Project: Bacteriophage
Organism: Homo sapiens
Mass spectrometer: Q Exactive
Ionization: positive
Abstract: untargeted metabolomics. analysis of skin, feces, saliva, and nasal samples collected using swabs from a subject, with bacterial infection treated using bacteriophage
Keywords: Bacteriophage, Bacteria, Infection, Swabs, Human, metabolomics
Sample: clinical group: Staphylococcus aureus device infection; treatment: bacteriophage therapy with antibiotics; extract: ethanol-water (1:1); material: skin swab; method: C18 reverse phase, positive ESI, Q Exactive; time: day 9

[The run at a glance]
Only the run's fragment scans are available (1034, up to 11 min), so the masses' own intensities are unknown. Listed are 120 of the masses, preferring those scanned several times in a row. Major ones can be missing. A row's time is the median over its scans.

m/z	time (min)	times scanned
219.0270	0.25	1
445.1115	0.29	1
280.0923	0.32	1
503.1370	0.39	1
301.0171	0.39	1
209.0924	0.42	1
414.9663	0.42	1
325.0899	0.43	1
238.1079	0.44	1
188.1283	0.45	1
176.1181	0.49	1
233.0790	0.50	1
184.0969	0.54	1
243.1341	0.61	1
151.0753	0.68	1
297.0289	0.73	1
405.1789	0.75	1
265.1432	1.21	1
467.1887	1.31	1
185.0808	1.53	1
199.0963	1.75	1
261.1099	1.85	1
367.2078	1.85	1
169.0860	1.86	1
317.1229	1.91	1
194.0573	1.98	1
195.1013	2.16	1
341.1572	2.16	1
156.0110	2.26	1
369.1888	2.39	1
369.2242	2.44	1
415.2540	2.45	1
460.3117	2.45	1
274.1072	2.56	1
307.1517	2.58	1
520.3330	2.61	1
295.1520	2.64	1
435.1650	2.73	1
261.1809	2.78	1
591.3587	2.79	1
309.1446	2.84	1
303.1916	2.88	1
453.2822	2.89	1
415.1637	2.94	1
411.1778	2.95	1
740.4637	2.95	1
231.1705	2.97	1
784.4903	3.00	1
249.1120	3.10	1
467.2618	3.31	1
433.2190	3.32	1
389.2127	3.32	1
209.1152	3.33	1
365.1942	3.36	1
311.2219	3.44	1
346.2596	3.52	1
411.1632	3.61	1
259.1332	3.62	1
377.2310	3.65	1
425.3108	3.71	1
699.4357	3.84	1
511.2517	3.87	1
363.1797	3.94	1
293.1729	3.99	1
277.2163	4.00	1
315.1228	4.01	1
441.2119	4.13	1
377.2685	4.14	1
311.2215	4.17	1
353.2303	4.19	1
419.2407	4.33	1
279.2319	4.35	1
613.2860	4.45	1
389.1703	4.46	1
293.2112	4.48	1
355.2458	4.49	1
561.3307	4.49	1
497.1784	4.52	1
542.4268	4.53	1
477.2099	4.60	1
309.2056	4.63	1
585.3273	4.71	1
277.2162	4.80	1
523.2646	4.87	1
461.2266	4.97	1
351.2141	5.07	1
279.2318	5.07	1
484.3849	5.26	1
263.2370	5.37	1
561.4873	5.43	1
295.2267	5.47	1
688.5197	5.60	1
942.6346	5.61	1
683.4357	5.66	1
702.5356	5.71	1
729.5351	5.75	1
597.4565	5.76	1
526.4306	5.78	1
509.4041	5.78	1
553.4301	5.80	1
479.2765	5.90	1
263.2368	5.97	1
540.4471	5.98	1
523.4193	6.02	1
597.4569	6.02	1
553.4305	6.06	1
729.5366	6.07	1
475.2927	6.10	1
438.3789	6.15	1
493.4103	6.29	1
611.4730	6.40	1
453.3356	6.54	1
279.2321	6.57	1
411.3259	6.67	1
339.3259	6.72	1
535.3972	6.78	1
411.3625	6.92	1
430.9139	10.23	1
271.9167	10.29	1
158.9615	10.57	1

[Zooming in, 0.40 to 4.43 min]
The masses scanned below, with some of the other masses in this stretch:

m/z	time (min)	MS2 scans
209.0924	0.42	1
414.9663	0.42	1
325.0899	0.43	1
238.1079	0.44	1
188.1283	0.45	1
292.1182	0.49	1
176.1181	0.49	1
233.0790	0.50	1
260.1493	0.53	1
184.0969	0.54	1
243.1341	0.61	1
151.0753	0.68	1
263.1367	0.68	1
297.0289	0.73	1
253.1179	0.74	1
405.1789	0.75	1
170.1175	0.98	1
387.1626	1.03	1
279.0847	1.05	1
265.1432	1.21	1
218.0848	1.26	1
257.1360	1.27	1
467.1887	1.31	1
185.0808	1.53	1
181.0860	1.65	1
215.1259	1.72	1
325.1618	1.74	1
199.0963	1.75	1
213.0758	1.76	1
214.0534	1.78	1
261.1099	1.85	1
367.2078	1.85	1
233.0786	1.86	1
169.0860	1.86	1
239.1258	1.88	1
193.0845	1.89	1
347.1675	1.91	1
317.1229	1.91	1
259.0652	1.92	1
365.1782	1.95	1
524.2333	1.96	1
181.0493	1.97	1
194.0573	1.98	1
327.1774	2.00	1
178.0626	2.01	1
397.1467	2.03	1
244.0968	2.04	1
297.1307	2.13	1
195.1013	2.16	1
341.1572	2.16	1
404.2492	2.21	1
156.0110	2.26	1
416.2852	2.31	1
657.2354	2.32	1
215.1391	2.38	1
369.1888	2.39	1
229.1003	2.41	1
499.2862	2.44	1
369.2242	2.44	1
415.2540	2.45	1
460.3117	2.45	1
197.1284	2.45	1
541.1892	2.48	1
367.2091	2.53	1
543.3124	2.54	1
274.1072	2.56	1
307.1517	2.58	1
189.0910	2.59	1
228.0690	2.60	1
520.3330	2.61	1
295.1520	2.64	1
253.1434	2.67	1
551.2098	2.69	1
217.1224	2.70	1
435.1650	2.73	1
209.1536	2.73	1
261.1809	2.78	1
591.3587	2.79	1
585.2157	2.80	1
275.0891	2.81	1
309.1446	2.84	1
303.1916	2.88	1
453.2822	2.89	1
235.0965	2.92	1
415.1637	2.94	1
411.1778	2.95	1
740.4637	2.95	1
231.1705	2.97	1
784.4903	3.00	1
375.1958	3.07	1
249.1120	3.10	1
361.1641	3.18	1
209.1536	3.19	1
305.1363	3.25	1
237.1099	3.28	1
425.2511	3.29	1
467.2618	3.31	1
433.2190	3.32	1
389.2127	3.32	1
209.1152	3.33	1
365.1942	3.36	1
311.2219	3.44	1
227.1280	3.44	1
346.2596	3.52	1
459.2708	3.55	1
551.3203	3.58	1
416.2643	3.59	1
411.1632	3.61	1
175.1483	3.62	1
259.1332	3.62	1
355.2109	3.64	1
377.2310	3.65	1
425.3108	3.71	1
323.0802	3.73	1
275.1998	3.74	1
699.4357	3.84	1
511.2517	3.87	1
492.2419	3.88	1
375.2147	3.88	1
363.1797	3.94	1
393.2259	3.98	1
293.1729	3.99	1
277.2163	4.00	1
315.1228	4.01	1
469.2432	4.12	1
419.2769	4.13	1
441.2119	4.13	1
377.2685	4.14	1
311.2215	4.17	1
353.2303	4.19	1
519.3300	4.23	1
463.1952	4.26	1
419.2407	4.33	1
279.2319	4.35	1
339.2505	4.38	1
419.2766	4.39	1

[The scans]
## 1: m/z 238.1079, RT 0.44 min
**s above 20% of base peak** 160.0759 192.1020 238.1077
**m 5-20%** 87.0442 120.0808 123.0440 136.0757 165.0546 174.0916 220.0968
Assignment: Composition C12H16NO4+; not identified further. (p = 1.00). Likely class: Carboxylic acids and derivatives.
Annotated peaks: 87.0442 = C4H7O2+ (C8H9NO2 lost); 120.0808 = C8H10N+ (C4H6O4 lost); 123.0440 = C7H7O2+ (C5H9NO2 lost); 136.0757 = C8H10NO+ (C4H6O3 lost); 160.0759 = C10H10NO+ (C2H6O3 lost); 165.0546 = C9H9O3+ (C3H7NO lost); 174.0916 = C11H12NO+ (CH2O2 + H2O lost); 192.1020 = C11H14NO2+ (CH2O2 lost); 220.0968 = C12H14NO3+ (H2O lost); 238.1077 = precursor

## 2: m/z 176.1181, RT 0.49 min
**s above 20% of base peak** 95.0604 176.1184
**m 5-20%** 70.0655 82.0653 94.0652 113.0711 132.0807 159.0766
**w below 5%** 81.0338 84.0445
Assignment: Composition C10H14N3+; not identified further. (p = 1.00).
Annotated peaks: 70.0655 = C4H8N+ (C6H6N2 lost); 82.0653 = C5H8N+ (C5H6N2 lost); 94.0652 = C6H8N+ (C4H6N2 lost); 95.0604 = C5H7N2+ (C5H7N lost); 132.0807 = C9H10N+ (CH4N2 lost); 176.1184 = precursor

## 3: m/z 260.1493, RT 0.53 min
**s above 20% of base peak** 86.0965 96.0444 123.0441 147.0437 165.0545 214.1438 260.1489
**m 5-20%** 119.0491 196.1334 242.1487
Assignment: Composition C12H22NO5+; not identified further. (p = 0.99). Likely class: Carboxylic acids and derivatives.
Annotated peaks: 86.0965 = C5H12N+ (C7H10O5 lost); 96.0444 = C5H6NO+ (C7H16O4 lost); 119.0491 = C8H7O+; 123.0441 = C7H7O2+; 147.0437 = C9H7O2+; 165.0545 = C9H9O3+; 196.1334 = C11H18NO2+ (CH2O2 + H2O lost); 214.1438 = C11H20NO3+ (CH2O2 lost); 260.1489 = precursor

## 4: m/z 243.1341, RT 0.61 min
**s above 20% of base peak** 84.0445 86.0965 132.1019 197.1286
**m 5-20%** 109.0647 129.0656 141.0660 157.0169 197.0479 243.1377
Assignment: Ion C11H19N2O4+, likely [M+H]+ of C11H18N2O4; structure open. (p = 0.81). Likely class: Carboxylic acids and derivatives.
Ranked candidates for C11H18N2O4 [M+H]+: 3-(5-butan-2-yl-3,6-dioxopiperazin-2-yl)propanoic acid, CCC(C)C1NC(=O)C(CCC(=O)O)NC1=O 0.04; PyroglutamylIsoleucine, CCC(C)C(NC(=O)C1CCC(=O)N1)C(=O)O 0.04; Pyroglutamylleucine, CC(C)CC(NC(=O)C1CCC(=O)N1)C(=O)O 0.04; something else 0.88
Annotated peaks: 84.0445 = C4H6NO+ (C7H13NO3 lost); 86.0965 = C5H12N+ (C6H7NO4 lost); 109.0647 = C7H9O+ (C4H10N2O3 lost); 129.0656 = C5H9N2O2+ (C6H10O2 lost); 132.1019 = C6H14NO2+ (C5H5NO2 lost); 141.0660 = C6H9N2O2+ (C5H10O2 lost); 197.1286 = C10H17N2O2+ (CH2O2 lost)

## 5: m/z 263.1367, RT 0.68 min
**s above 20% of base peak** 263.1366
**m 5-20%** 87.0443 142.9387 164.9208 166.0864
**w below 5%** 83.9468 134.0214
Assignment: Fragments with one fitting formula: 166.0864 C9H12NO2+, 87.0443 C4H7O2+. No formula scored well. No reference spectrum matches.

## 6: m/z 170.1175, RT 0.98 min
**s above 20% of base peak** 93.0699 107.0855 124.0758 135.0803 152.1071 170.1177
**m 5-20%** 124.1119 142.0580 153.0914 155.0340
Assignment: Ion C9H16NO2+, likely [M+H]+ of C9H15NO2; structure open. (p = 0.72).
Ranked candidates for C9H15NO2 [M+H]+: 1-(aminomethyl)-5-methyl-8-oxabicyclo[3.2.1]octan-3-one, CC12CCC(CN)(CC(=O)C1)O2 0.08; NCC1(CC(=O)O)CC=CCC1 (in silico) 0.06; something else 0.86
Annotated peaks: 93.0699 = C7H9+ (C2H7NO2 lost); 107.0855 = C8H11+ (CH5NO2 lost); 124.0758 = C7H10NO+ (C2H6O lost); 124.1119 = C8H14N+ (CH2O2 lost); 135.0803 = C9H11O+ (H2O + NH3 lost); 152.1071 = C9H14NO+ (H2O lost); 153.0914 = C9H13O2+ (NH3 lost); 170.1177 = precursor

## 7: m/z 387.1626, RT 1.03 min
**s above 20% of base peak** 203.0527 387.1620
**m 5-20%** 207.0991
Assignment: Ion C16H28NaO9+, likely [M+Na]+ of C16H28O9; structure open. (p = 0.99).
Annotated peaks: 203.0527 = C6H12NaO6+ (C10H16O3 lost); 207.0991 = C10H16NaO3+ (C6H12O6 lost); 387.1620 = precursor

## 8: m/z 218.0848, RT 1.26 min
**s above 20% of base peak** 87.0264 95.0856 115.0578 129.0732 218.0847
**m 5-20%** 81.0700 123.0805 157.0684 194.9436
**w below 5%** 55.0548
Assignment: Composition C9H16NO3S+; not identified further. (p = 0.99).
Annotated peaks: 55.0548 = C4H7+ (C5H9NO3S lost); 81.0700 = C6H9+ (C3H7NO3S lost); 87.0264 = C4H7S+ (C5H9NO3 lost); 95.0856 = C7H11+ (C2H5NO3S lost); 115.0578 = C6H11S+ (C3H5NO3 lost); 123.0805 = C8H11O+ (CH5NO2S lost); 129.0732 = C7H13S+ (C2H3NO3 lost); 157.0684 = C8H13OS+ (CH3NO2 lost); 218.0847 = precursor

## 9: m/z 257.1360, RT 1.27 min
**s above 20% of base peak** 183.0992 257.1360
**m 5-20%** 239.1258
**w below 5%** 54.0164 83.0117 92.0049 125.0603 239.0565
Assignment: Ion C11H22NaO5+, likely [M+Na]+ of C11H22O5; structure open. (p = 0.98).
Annotated peaks: 125.0603 = C7H9O2+; 183.0992 = C8H16NaO3+ (C3H6O2 lost); 239.1258 = C11H20NaO4+ (H2O lost); 257.1360 = precursor

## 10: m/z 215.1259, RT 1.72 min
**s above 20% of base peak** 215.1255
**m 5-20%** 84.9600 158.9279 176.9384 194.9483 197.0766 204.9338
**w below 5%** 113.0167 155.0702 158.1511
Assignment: Reads as inorganic or metal-containing ion. (p = 0.80)

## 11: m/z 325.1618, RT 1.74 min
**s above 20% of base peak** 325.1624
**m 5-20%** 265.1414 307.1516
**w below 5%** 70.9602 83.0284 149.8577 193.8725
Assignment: Composition C15H26NaO6+; not identified further. (p = 0.90).
Annotated peaks: 265.1414 = C13H22NaO4+ (C2H4O2 lost); 307.1516 = C15H24NaO5+ (H2O lost); 325.1624 = precursor

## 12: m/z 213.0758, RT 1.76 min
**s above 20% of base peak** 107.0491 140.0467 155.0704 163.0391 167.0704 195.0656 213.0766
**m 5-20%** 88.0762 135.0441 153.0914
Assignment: Likely Danielone, COc1cc(C(=O)CO)cc(OC)c1O (C10H12O5, [M+H]+). (p = 0.75). Likely class: Organooxygen compounds.
Ranked candidates for C10H12O5 [M+H]+: Danielone, COc1cc(C(=O)CO)cc(OC)c1O 0.75; something else 0.25
Annotated peaks: 107.0491 = C7H7O+ (C3H6O4 lost); 135.0441 = C8H7O2+ methylenedioxybenzyl or methoxybenzoyl; 140.0467 = C7H8O3+•; 155.0704 = C8H11O3+ (*c1cc(OC)c(O)c(OC)c1); 163.0391 = C9H7O3+; 167.0704 = C9H11O3+ (CH2O2 lost); 195.0656 = C10H11O4+ (H2O lost); 213.0766 = precursor

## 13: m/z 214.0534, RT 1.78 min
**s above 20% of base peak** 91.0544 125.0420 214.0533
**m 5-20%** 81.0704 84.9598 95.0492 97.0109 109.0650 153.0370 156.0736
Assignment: Ion formula probably C9H12NO3S+. (p = 0.76).
Annotated peaks: 81.0704 = C6H9+ (C3H3NO3S lost); 91.0544 = C7H7+ (C2H5NO3S lost); 95.0492 = C6H7O+ (C3H5NO2S lost); 97.0109 = C5H5S+ (C4H7NO3 lost); 109.0650 = C7H9O+ (C2H3NO2S lost); 125.0420 = C7H9S+ (C2H3NO3 lost); 153.0370 = C8H9OS+ (CH3NO2 lost); 214.0533 = precursor

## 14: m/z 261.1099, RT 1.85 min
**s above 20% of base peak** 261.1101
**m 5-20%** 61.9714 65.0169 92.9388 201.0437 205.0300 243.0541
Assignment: Ion formula probably C13H18NaO4+. Another ion of the same compound would help confirm this.

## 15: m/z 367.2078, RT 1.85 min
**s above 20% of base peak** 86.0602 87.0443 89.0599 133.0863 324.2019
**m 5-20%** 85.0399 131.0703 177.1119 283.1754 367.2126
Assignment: Precursor loses HNCO to 324.2019. Formula candidates: C15H31N2O8+, score 0.67. Assuming C15H31N2O8+: peaks explained: 324.2019 C14H30NO7+, 283.1754 C12H27O7+, 177.1119 C8H17O4+, 133.0863 C6H13O3+, 131.0703 C6H11O3+, 89.0599 C4H9O2+, 87.0443 C4H7O2+, 86.0602 C4H8NO+, 85.0399 C3H5N2O+. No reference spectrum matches.

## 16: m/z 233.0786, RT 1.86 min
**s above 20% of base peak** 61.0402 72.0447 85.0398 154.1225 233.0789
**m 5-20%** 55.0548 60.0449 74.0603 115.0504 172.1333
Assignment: Ion formula probably C11H14NaO4+. Possibly formed in the source.

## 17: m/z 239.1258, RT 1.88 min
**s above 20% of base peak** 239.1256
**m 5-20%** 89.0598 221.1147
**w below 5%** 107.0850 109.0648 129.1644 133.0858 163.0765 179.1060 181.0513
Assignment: Ion C11H20NaO4+, likely [M+Na]+ of C11H20O4; structure open. This scan alone may not settle the call. (p = 0.92).
Annotated peaks: 89.0598 = C4H9O2+ (C7H11NaO2 lost); 107.0850 = C8H11+; 109.0648 = C7H9O+; 133.0858 = C6H13O3+ (C5H7NaO lost); 179.1060 = C11H15O2+; 221.1147 = C11H18NaO3+ (H2O lost); 239.1256 = precursor

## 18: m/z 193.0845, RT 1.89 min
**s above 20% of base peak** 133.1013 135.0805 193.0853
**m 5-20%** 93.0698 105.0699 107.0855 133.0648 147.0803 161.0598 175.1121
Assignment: Fragments with one fitting formula: 135.0805 C9H11O+, 133.1013 C10H13+, 107.0855 C8H11+, 105.0699 C8H9+, 93.0698 C7H9+. No formula scored well. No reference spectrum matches.

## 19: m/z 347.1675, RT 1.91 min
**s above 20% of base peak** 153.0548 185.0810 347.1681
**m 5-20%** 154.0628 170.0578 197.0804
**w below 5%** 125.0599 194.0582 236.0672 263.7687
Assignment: Ion formula probably C14H28NaO8+. Another ion of the same compound would help confirm this. (p = 0.80).
Annotated peaks: 153.0548 = C8H9O3+; 185.0810 = C9H13O4+; 347.1681 = precursor

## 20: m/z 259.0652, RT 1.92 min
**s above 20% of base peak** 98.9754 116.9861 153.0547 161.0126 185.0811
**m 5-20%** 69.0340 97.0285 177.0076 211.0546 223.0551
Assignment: Fragments with one fitting formula: 153.0547 C8H9O3+, 97.0285 C5H5O2+, 69.0340 C4H5O+. No formula scored well. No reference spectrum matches.

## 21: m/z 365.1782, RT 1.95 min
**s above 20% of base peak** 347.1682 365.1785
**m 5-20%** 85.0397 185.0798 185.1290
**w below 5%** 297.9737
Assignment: Precursor loses H2O to 347.1682. Fragments with one fitting formula: 85.0397 C3H5N2O+. Formula candidates: C12H25N6O7+, score 0.22. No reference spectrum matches.

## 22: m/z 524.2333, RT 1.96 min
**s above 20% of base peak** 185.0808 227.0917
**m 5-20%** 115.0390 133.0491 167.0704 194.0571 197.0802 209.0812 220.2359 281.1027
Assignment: Ion C22H38NO13+, likely [M+NH4]+ of C22H34O13; structure open. (p = 0.97).
Annotated peaks: 115.0390 = C5H7O3+; 133.0491 = C5H9O4+; 167.0704 = C9H11O3+; 185.0808 = C9H13O4+; 197.0802 = C10H13O4+; 209.0812 = C11H13O4+; 227.0917 = C11H15O5+; 281.1027 = C14H17O6+

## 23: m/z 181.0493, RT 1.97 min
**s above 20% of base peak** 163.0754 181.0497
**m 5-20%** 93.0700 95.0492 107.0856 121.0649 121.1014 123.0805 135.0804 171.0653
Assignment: Composition C9H9O4+; not identified further. Possibly formed in the source.

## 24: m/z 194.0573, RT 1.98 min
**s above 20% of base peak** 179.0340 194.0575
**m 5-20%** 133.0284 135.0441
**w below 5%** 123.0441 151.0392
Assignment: Probably not a sample metabolite as such: calcium adduct ion, CaC4H14N2O4+. (p = 0.63)

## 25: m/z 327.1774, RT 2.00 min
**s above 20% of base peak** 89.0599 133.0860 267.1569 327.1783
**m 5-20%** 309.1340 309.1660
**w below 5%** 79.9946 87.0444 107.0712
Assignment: Composition C15H28NaO6+; not identified further. This scan alone may not settle the call. (p = 0.92).
Annotated peaks: 87.0444 = C4H7O2+; 89.0599 = C4H9O2+; 107.0712 = C4H11O3+; 133.0860 = C6H13O3+ (C9H15NaO3 lost); 267.1569 = C13H24NaO4+ (C2H4O2 lost); 327.1783 = precursor

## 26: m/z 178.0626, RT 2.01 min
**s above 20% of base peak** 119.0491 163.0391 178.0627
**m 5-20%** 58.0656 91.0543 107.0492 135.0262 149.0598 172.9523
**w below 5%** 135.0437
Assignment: Probably not a sample metabolite as such: calcium adduct ion, CaC4H14N2O3+. (p = 0.57)

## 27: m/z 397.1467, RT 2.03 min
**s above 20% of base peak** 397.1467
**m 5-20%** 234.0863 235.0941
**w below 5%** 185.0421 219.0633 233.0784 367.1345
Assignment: Tentatively Dihydrosyringin, COc1cc(CCCO)cc(OC)c1OC1OC(CO)C(O)C(O)C1O or a related isomer (C17H26O9, [M+Na]+). (p = 0.54). Likely class: Organooxygen compounds.
Annotated peaks: 185.0421 = C6H10NaO5+; 219.0633 = C10H12NaO4+ (C7H14O5 lost); 233.0784 = C11H14NaO4+ (C6H12O5 lost); 234.0863 = C11H15NaO4+•; 235.0941 = C11H16NaO4+ (C6H10O5 lost); 397.1467 = precursor

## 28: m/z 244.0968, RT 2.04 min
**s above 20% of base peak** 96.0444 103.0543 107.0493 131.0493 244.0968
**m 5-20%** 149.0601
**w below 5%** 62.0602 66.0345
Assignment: Composition C14H14NO3+; not identified further. (p = 0.94). Likely class: Phenylpropanoic acids.
Annotated peaks: 62.0602 = C2H8NO+ (C12H6O2 lost); 66.0345 = C4H4N+ (C10H10O3 lost); 96.0444 = C5H6NO+ (C9H8O2 lost); 103.0543 = C8H7+ (C6H7NO3 lost); 107.0493 = C7H7O+ (C7H7NO2 lost); 131.0493 = C9H7O+ (C5H7NO2 lost); 149.0601 = C9H9O2+ (C5H5NO lost); 244.0968 = precursor

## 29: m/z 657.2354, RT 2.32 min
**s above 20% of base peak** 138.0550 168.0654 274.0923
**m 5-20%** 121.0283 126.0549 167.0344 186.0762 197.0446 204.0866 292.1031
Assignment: Ion C25H41N2O18+, likely [M+H-H2O]+ of C25H42N2O19; structure open. (p = 0.98). Likely class: Organooxygen compounds.
Ranked candidates for C25H42N2O19 [M+H-H2O]+: Adgggg, CC(=O)NC1C(O)CC(OC2C(O)C(CO)OC(OC3C(O)C(CO)OC(O)C3NC(C)=O)C2O)(C(=O)O)OC1C(O)C(O)CO 0.10; beta-Galp-(1->3)-[beta-Neup5Ac-(2->6)]-GalpNAc, CC(=O)NC1C(O)CC(OCC2OC(O)C(NC(C)=O)C(OC3OC(CO)C(O)C(O)C3O)C2O)(C(=O)O)OC1C(O)C(O)CO 0.09; 3'-SLN, CC(=O)NC1C(O)OC(CO)C(OC2OC(CO)C(O)C(OC3(C(=O)O)CC(O)C(NC(C)=O)C(C(O)C(O)CO)O3)C2O)C1O 0.08; CC(=O)NC1C(O)OC(COC2(C(=O)O)CC(O)C(NC(C)=O)C(C(O)C(O)CO)O2)C(OC2OC(CO)C(O)C(O)C2O)C1O 0.07; something else 0.66
Annotated peaks: 121.0283 = C7H5O2+; 126.0549 = C6H8NO2+; 138.0550 = C7H8NO2+; 167.0344 = C8H7O4+; 168.0654 = C8H10NO3+; 186.0762 = C8H12NO4+; 197.0446 = C9H9O5+; 204.0866 = C8H14NO5+; 274.0923 = C11H16NO7+; 292.1031 = C11H18NO8+

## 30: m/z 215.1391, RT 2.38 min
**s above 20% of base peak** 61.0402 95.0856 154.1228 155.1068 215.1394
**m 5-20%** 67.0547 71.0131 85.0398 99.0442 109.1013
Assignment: Tentatively Dethiobiotin, CC1NC(=O)NC1CCCCCC(=O)O (C10H18N2O3, [M+H]+). (p = 0.59).
Ranked candidates for C10H18N2O3 [M+H]+: Dethiobiotin, CC1NC(=O)NC1CCCCCC(=O)O 0.59; something else 0.41
Annotated peaks: 67.0547 = C5H7+ (C5H12N2O3 lost); 71.0131 = C3H3O2+ (C7H16N2O lost); 85.0398 = C3H5N2O+ (C7H14O2 lost); 95.0856 = C7H11+ (C3H8N2O3 lost); 99.0442 = C5H7O2+ (C5H12N2O lost); 109.1013 = C8H13+ (C2H6N2O3 lost); 154.1228 = C9H16NO+ (CH3NO2 lost); 155.1068 = C9H15O2+ (CH4N2O lost); 215.1394 = precursor

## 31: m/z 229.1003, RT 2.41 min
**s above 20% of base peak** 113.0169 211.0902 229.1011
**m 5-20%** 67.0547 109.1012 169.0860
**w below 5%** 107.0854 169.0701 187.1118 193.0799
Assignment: Ion C10H17N2O2S+, likely [M+H]+ of C10H16N2O2S; structure open. (p = 0.98). Likely class: Azoles.
Ranked candidates for C10H16N2O2S [M+H]+: Nc1nc(CCCCCCC(=O)O)cs1 (in silico) 0.12; something else 0.88
Annotated peaks: 67.0547 = C5H7+ (C5H10N2O2S lost); 107.0854 = C8H11+ (C2H6N2O2S lost); 109.1012 = C8H13+ (C2H4N2O2S lost); 113.0169 = C4H5N2S+ (C6H12O2 lost); 211.0902 = C10H15N2OS+ (H2O lost); 229.1011 = precursor

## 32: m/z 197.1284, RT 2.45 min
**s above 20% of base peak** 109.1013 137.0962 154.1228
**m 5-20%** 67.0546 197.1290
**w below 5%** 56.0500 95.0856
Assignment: Comes out with scan 30, and together they fit one molecule, C10H18N2O3, as [M+H]+ there and [M+H-H2O]+ here. That would make the ion C10H17N2O2+.
Annotated peaks: 67.0546 = C5H7+ (C5H10N2O2 lost); 109.1013 = C8H13+ (C2H4N2O2 lost); 137.0962 = C9H13O+ (CH4N2O lost); 154.1228 = C9H16NO+ (HNCO lost); 197.1290 = precursor

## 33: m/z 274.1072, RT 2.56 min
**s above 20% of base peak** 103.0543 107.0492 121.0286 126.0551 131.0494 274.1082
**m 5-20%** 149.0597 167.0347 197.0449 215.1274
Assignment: Composition C15H16NO4+; not identified further. (p = 1.00).
Ranked candidates for C15H15NO4 [M+H]+: Cc1cc(O)cc(=O)n1C(Cc1ccccc1)C(=O)O 0.18; Cc1c(O)c(=O)ccn1C(Cc1ccccc1)C(=O)O 0.16; something else 0.66
Annotated peaks: 103.0543 = C8H7+ (C7H9NO4 lost); 107.0492 = C7H7O+ (C8H9NO3 lost); 121.0286 = C7H5O2+ (C8H11NO2 lost); 126.0551 = C6H8NO2+ (C9H8O2 lost); 131.0494 = C9H7O+ (C6H9NO3 lost); 149.0597 = C9H9O2+ (C6H7NO2 lost); 167.0347 = C8H7O4+ (C7H9N lost); 274.1082 = precursor

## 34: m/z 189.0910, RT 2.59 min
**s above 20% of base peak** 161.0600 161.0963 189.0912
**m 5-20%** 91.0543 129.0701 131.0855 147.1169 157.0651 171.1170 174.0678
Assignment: Composition C12H13O2+; not identified further. (p = 1.00).
Annotated peaks: 91.0543 = C7H7+ (C5H6O2 lost); 129.0701 = C10H9+ (C2H4O2 lost); 131.0855 = C10H11+ (C2H2O2 lost); 157.0651 = C11H9O+ (CH4O lost); 161.0600 = C10H9O2+ (C2H4 lost); 161.0963 = C11H13O+ (CO lost); 174.0678 = C11H10O2+•; 189.0912 = precursor

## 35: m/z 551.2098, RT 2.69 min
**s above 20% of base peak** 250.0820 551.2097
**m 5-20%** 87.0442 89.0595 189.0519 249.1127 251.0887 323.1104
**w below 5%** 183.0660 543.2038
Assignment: Ion formula probably C25H36NaO12+. (p = 0.81).
Annotated peaks: 87.0442 = C4H7O2+; 89.0595 = C4H9O2+; 183.0660 = C9H11O4+; 189.0519 = C9H10NaO3+; 249.1127 = C14H17O4+; 250.0820 = C11H15NaO5+•; 251.0887 = C11H16NaO5+; 323.1104 = C14H20NaO7+; 551.2097 = precursor

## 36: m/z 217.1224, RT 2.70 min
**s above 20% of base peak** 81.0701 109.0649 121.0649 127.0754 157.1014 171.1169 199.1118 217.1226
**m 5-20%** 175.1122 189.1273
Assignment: Composition C14H17O2+; not identified further. (p = 0.99).
Annotated peaks: 81.0701 = C6H9+ (C8H8O2 lost); 109.0649 = C7H9O+ (C7H8O lost); 121.0649 = C8H9O+ (C6H8O lost); 127.0754 = C7H11O2+ (C7H6 lost); 157.1014 = C12H13+ (C2H4O2 lost); 171.1169 = C13H15+ (CH2O2 lost); 175.1122 = C12H15O+ (C2H2O lost); 189.1273 = C13H17O+ (CO lost); 199.1118 = C14H15O+ (H2O lost); 217.1226 = precursor

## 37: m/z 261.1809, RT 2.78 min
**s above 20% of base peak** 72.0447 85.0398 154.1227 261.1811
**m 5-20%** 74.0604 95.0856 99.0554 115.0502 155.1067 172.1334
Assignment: Ion C12H25N2O4+, likely [M+H]+ of C12H24N2O4; structure open. (p = 0.77).
Annotated peaks: 72.0447 = C3H6NO+ (C9H19NO3 lost); 74.0604 = C3H8NO+ (C9H17NO3 lost); 85.0398 = C3H5N2O+ (C9H20O3 lost); 95.0856 = C7H11+ (C5H14N2O4 lost); 99.0554 = C4H7N2O+ (C8H18O3 lost); 115.0502 = C4H7N2O2+ (C8H18O2 lost); 154.1227 = C9H16NO+ (C3H9NO3 lost); 155.1067 = C9H15O2+ (C3H10N2O2 lost); 172.1334 = C9H18NO2+ (C3H7NO2 lost); 261.1811 = precursor

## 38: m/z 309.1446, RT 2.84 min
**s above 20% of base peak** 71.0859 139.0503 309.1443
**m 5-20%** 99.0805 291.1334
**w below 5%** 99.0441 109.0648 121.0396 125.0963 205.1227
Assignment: Ion C15H21N2O5+, likely [M+H]+ of C15H20N2O5; structure open. (p = 0.94).
Annotated peaks: 71.0859 = C5H11+; 99.0441 = C5H7O2+; 99.0805 = C6H11O+; 109.0648 = C7H9O+; 121.0396 = C6H5N2O+ (C9H16O4 lost); 125.0963 = C8H13O+ (C7H8N2O4 lost); 139.0503 = C6H7N2O2+ (C9H14O3 lost); 205.1227 = C13H17O2+ (C2H4N2O3 lost); 291.1334 = C15H19N2O4+ (H2O lost); 309.1443 = precursor

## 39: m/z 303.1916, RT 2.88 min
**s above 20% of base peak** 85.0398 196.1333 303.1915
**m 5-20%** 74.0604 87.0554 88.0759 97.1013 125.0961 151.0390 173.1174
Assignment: Ion C14H27N2O5+, likely [M+H]+ of C14H26N2O5; structure open. (p = 0.86). Likely class: Carboxylic acids and derivatives. This scan alone may not settle the call.
Annotated peaks: 74.0604 = C3H8NO+; 85.0398 = C3H5N2O+; 87.0554 = C3H7N2O+; 88.0759 = C4H10NO+; 97.1013 = C7H13+; 125.0961 = C8H13O+ (C6H14N2O4 lost); 151.0390 = C8H7O3+; 173.1174 = C9H17O3+ (C5H10N2O2 lost); 196.1333 = C11H18NO2+ (C3H9NO3 lost); 303.1915 = precursor

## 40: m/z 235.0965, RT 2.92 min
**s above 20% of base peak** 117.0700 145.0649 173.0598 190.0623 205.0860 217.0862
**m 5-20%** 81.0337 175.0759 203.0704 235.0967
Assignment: Composition C13H15O4+; not identified further. (p = 1.00).
Annotated peaks: 81.0337 = C5H5O+ (C8H10O3 lost); 117.0700 = C9H9+ (C4H6O4 lost); 145.0649 = C10H9O+ (C3H6O3 lost); 173.0598 = C11H9O2+ (C2H6O2 lost); 175.0759 = C11H11O2+ (C2H4O2 lost); 190.0623 = C11H10O3+•; 203.0704 = C12H11O3+ (CH4O lost); 205.0860 = C12H13O3+ (CH2O lost); 217.0862 = C13H13O3+ (H2O lost); 235.0967 = precursor

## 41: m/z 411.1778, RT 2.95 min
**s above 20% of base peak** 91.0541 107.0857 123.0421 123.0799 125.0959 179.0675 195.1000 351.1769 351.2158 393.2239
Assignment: Fragments with one fitting formula: 125.0959 C8H13O+, 107.0857 C8H11+, 91.0541 C7H7+. Commonly read as 91.0541 (benzyl or tropylium), though other structures fit. No formula scored well. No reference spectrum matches.

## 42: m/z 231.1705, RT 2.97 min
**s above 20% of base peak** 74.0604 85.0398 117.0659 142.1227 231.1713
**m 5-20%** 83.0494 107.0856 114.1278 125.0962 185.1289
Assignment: Composition C11H23N2O3+; not identified further. (p = 0.99).
Annotated peaks: 74.0604 = C3H8NO+ (C8H15NO2 lost); 83.0494 = C5H7O+ (C6H16N2O2 lost); 85.0398 = C3H5N2O+ (C8H18O2 lost); 107.0856 = C8H11+; 114.1278 = C7H16N+ (C4H7NO3 lost); 117.0659 = C4H9N2O2+ (C7H14O lost); 125.0962 = C8H13O+ (C3H10N2O2 lost); 142.1227 = C8H16NO+ (C3H7NO2 lost); 185.1289 = C9H17N2O2+ (C2H6O lost); 231.1713 = precursor

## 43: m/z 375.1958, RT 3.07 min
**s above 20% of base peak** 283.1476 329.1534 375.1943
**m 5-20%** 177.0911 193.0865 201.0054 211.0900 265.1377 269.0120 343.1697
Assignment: Precursor loses C2H6O to 329.1534. Formula candidates: C25H27O3+, score 0.77; C17H31N2O5S+, score 0.23. Assuming C25H27O3+: peaks explained: 343.1697 C24H23O2+, 329.1534 C23H21O2+, 283.1476 C22H19+, 193.0865 C11H13O3+, 177.0911 C11H13O2+. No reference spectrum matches.

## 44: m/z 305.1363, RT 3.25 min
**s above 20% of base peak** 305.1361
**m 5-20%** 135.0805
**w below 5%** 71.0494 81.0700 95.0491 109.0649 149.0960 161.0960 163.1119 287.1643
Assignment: Ion C15H22NaO5+, likely [M+Na]+ of C15H22O5; structure open. (p = 0.94).
Ranked candidates for C15H22O5 [M+Na]+: artemisinin, CC1CCC2C(C)C(=O)OC3OC4(C)CCC1C32OO4 0.08; Scirpentriol, CC1=CC2OC3C(O)C(O)C(C)(C2(CO)CC1)C31CO1 0.03; CC(C=CC1(O)C2(C)COC1(C)CC(O)C2)=CC(=O)O 0.03; something else 0.86
Annotated peaks: 71.0494 = C4H7O+; 81.0700 = C6H9+; 95.0491 = C6H7O+; 109.0649 = C7H9O+ (C8H13NaO4 lost); 135.0805 = C9H11O+ (C6H11NaO4 lost); 149.0960 = C10H13O+ (C5H9NaO4 lost); 161.0960 = C11H13O+ (C4H9NaO4 lost); 163.1119 = C11H15O+ (C4H7NaO4 lost); 305.1361 = precursor

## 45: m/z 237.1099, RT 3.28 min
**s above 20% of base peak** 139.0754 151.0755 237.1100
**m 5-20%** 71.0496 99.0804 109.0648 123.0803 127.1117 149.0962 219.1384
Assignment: Ion formula probably C11H18NaO4+. This spectrum alone may not be enough to confirm it. (p = 0.67).
Annotated peaks: 71.0496 = C4H7O+ (C7H11NaO3 lost); 99.0804 = C6H11O+ (C5H7NaO3 lost); 109.0648 = C7H9O+ (C4H9NaO3 lost); 123.0803 = C8H11O+ (C3H7NaO3 lost); 127.1117 = C8H15O+ (C3H3NaO3 lost); 139.0754 = C8H11O2+ (C3H7NaO2 lost); 149.0962 = C10H13O+; 151.0755 = C9H11O2+; 237.1100 = precursor

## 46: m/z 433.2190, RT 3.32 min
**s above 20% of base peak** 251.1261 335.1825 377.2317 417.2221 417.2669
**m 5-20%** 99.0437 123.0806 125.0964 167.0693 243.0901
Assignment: Fragments with one fitting formula: 125.0964 C8H13O+, 123.0806 C8H11O+, 99.0437 C5H7O2+. No formula scored well. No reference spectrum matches.

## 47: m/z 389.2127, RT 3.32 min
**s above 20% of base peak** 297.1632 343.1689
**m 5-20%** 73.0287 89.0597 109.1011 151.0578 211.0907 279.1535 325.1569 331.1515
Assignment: Fragments with one fitting formula: 109.1011 C8H13+, 89.0597 C4H9O2+, 73.0287 C3H5O2+. Commonly read as 89.0597 (polyethylene glycol unit), though other structures fit. No formula scored well. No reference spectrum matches.

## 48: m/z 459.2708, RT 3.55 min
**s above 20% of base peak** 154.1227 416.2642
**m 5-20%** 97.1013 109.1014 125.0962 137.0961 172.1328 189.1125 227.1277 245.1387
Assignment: Ion C22H39N2O8+, likely [M+H]+ of C22H38N2O8; structure open. (p = 0.91).
Annotated peaks: 97.1013 = C7H13+; 109.1014 = C8H13+; 125.0962 = C8H13O+; 137.0961 = C9H13O+; 154.1227 = C9H16NO+; 172.1328 = C9H18NO2+; 189.1125 = C9H17O4+; 227.1277 = C12H19O4+; 245.1387 = C12H21O5+; 416.2642 = C21H38NO7+ (HNCO lost)

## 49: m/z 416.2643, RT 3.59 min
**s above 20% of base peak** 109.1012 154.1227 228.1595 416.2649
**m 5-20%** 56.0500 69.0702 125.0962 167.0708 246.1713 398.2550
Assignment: Composition C21H38NO7+; not identified further. (p = 1.00).
Annotated peaks: 56.0500 = C3H6N+; 69.0702 = C5H9+; 109.1012 = C8H13+; 125.0962 = C8H13O+; 154.1227 = C9H16NO+; 167.0708 = C9H11O3+; 228.1595 = C12H22NO3+ (C9H16O4 lost); 398.2550 = C21H36NO6+ (H2O lost); 416.2649 = precursor

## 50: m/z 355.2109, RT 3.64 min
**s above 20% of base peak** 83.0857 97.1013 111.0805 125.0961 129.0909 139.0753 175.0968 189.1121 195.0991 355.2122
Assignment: Ion formula probably C19H31O6+. (p = 0.88).
Annotated peaks: 83.0857 = C6H11+; 97.1013 = C7H13+; 111.0805 = C7H11O+; 125.0961 = C8H13O+; 129.0909 = C7H13O2+; 139.0753 = C8H11O2+; 175.0968 = C8H15O4+ (C11H16O2 lost); 189.1121 = C9H17O4+ (C10H14O2 lost); 355.2122 = precursor

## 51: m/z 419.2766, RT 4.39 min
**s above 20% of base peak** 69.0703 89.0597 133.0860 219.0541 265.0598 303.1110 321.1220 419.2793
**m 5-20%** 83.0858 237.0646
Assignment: Ion formula probably C23H40NaO5+. This scan alone may not settle the call.

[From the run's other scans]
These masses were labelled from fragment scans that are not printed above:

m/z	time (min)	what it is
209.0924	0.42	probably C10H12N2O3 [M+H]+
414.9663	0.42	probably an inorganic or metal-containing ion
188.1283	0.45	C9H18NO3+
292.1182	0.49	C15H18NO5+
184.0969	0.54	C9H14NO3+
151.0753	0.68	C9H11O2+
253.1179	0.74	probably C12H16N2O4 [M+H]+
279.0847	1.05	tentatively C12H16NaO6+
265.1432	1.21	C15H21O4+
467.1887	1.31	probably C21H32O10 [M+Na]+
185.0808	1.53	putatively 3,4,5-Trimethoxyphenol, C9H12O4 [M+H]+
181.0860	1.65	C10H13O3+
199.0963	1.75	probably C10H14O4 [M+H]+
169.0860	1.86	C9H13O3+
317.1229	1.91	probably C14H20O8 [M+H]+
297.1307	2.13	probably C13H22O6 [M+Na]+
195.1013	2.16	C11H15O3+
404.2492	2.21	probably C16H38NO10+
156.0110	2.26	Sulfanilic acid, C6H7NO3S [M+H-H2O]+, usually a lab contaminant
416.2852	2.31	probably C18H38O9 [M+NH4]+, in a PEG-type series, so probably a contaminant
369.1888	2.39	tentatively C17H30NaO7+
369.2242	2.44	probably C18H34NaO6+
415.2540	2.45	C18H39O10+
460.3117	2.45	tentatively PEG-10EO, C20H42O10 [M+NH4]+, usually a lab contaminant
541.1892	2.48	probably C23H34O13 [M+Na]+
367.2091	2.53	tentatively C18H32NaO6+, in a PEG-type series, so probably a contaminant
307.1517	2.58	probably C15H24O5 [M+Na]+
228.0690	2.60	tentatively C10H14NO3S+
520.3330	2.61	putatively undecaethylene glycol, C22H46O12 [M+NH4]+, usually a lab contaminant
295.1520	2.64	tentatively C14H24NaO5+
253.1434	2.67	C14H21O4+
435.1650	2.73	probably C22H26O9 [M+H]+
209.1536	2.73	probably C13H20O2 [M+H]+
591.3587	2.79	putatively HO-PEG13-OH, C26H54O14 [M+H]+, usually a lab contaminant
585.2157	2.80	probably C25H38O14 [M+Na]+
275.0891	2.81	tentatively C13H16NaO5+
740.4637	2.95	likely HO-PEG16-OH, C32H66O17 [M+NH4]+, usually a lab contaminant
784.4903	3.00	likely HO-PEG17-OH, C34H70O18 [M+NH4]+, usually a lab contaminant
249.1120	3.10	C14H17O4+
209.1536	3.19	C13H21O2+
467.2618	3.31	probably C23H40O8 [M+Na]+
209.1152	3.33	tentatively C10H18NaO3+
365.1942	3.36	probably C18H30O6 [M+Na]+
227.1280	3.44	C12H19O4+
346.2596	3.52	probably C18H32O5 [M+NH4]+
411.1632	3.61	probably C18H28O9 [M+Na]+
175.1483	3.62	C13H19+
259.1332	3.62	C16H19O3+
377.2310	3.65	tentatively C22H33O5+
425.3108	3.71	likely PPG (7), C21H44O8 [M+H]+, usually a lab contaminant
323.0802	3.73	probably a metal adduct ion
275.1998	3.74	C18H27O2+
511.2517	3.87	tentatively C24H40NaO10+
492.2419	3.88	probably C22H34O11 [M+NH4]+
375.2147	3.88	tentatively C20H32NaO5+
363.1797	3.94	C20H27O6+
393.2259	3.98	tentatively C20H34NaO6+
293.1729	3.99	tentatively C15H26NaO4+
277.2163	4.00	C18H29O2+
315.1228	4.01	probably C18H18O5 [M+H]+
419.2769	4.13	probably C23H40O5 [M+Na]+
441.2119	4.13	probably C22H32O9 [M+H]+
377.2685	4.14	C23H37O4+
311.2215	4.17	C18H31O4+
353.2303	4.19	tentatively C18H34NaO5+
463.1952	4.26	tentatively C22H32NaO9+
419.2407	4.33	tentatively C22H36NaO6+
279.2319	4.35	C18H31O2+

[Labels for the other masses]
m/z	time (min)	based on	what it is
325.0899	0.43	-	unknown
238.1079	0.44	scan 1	C12H16NO4+
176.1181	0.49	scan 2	C10H14N3+
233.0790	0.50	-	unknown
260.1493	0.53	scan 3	C12H22NO5+
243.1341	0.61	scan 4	probably C11H18N2O4 [M+H]+
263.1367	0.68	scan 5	unknown
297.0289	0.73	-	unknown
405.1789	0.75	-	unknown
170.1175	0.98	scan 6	probably C9H15NO2 [M+H]+
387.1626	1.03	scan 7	probably C16H28O9 [M+Na]+
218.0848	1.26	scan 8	C9H16NO3S+
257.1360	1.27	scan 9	probably C11H22O5 [M+Na]+
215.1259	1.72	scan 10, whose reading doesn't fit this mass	unknown
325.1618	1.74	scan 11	C15H26NaO6+
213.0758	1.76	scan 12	likely Danielone, C10H12O5 [M+H]+
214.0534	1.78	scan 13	tentatively C9H12NO3S+
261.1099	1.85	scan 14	tentatively C13H18NaO4+
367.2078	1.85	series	likely an ethoxylated polymer, one of a series with steps of C2H4O
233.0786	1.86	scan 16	tentatively C11H14NaO4+
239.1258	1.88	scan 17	probably C11H20O4 [M+Na]+
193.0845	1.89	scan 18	unknown
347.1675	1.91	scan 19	tentatively C14H28NaO8+
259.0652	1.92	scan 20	unknown
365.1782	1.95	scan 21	unknown
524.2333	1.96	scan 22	probably C22H34O13 [M+NH4]+
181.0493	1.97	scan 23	probably C9H9O4+
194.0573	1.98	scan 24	probably a calcium adduct ion
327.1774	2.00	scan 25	probably C15H28NaO6+
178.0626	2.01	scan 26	probably a calcium adduct ion
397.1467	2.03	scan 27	tentatively Dihydrosyringin or an isomer, C17H26O9 [M+Na]+
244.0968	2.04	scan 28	C14H14NO3+
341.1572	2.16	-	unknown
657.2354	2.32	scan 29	probably C25H42N2O19 [M+H-H2O]+
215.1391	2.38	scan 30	tentatively Dethiobiotin, C10H18N2O3 [M+H]+
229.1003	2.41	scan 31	probably C10H16N2O2S [M+H]+
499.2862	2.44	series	likely an ethoxylated polymer, one of a series with steps of C2H4O
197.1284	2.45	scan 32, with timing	probably [M+H-H2O]+ of the molecule that gives 215.1391 (tentatively Dethiobiotin)
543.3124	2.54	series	likely an ethoxylated polymer, one of a series with steps of C2H4O
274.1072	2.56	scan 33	C15H16NO4+
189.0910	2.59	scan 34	C12H13O2+
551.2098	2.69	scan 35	tentatively C25H36NaO12+
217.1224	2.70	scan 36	C14H17O2+
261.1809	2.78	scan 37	probably C12H24N2O4 [M+H]+
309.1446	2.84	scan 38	probably C15H20N2O5 [M+H]+
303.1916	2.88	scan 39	probably C14H26N2O5 [M+H]+
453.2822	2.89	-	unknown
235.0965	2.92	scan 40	C13H15O4+
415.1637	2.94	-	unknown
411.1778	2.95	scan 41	unknown
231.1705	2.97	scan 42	C11H23N2O3+
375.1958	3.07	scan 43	unknown
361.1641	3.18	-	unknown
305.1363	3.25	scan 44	probably C15H22O5 [M+Na]+
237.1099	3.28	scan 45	tentatively C11H18NaO4+
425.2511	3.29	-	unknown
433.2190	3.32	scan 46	unknown
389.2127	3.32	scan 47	unknown
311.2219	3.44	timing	probably [M+H-H2O]+ of the molecule that gives 346.2596 (C18H32O5)
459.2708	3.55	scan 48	probably C22H38N2O8 [M+H]+
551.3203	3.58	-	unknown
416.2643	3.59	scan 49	C21H38NO7+
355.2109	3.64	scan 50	tentatively C19H31O6+
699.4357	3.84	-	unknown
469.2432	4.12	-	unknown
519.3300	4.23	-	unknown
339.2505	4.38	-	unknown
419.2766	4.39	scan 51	tentatively C23H40NaO5+

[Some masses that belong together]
- At 2.38 min, 2 masses probably come from one molecule, tentatively Dethiobiotin (C10H18N2O3): 215.1391 [M+H]+ and 197.1284 [M+H-H2O]+.
- At 3.52 min, 2 masses probably come from one molecule, C18H32O5: 346.2596 [M+NH4]+ and 311.2219 [M+H-H2O]+.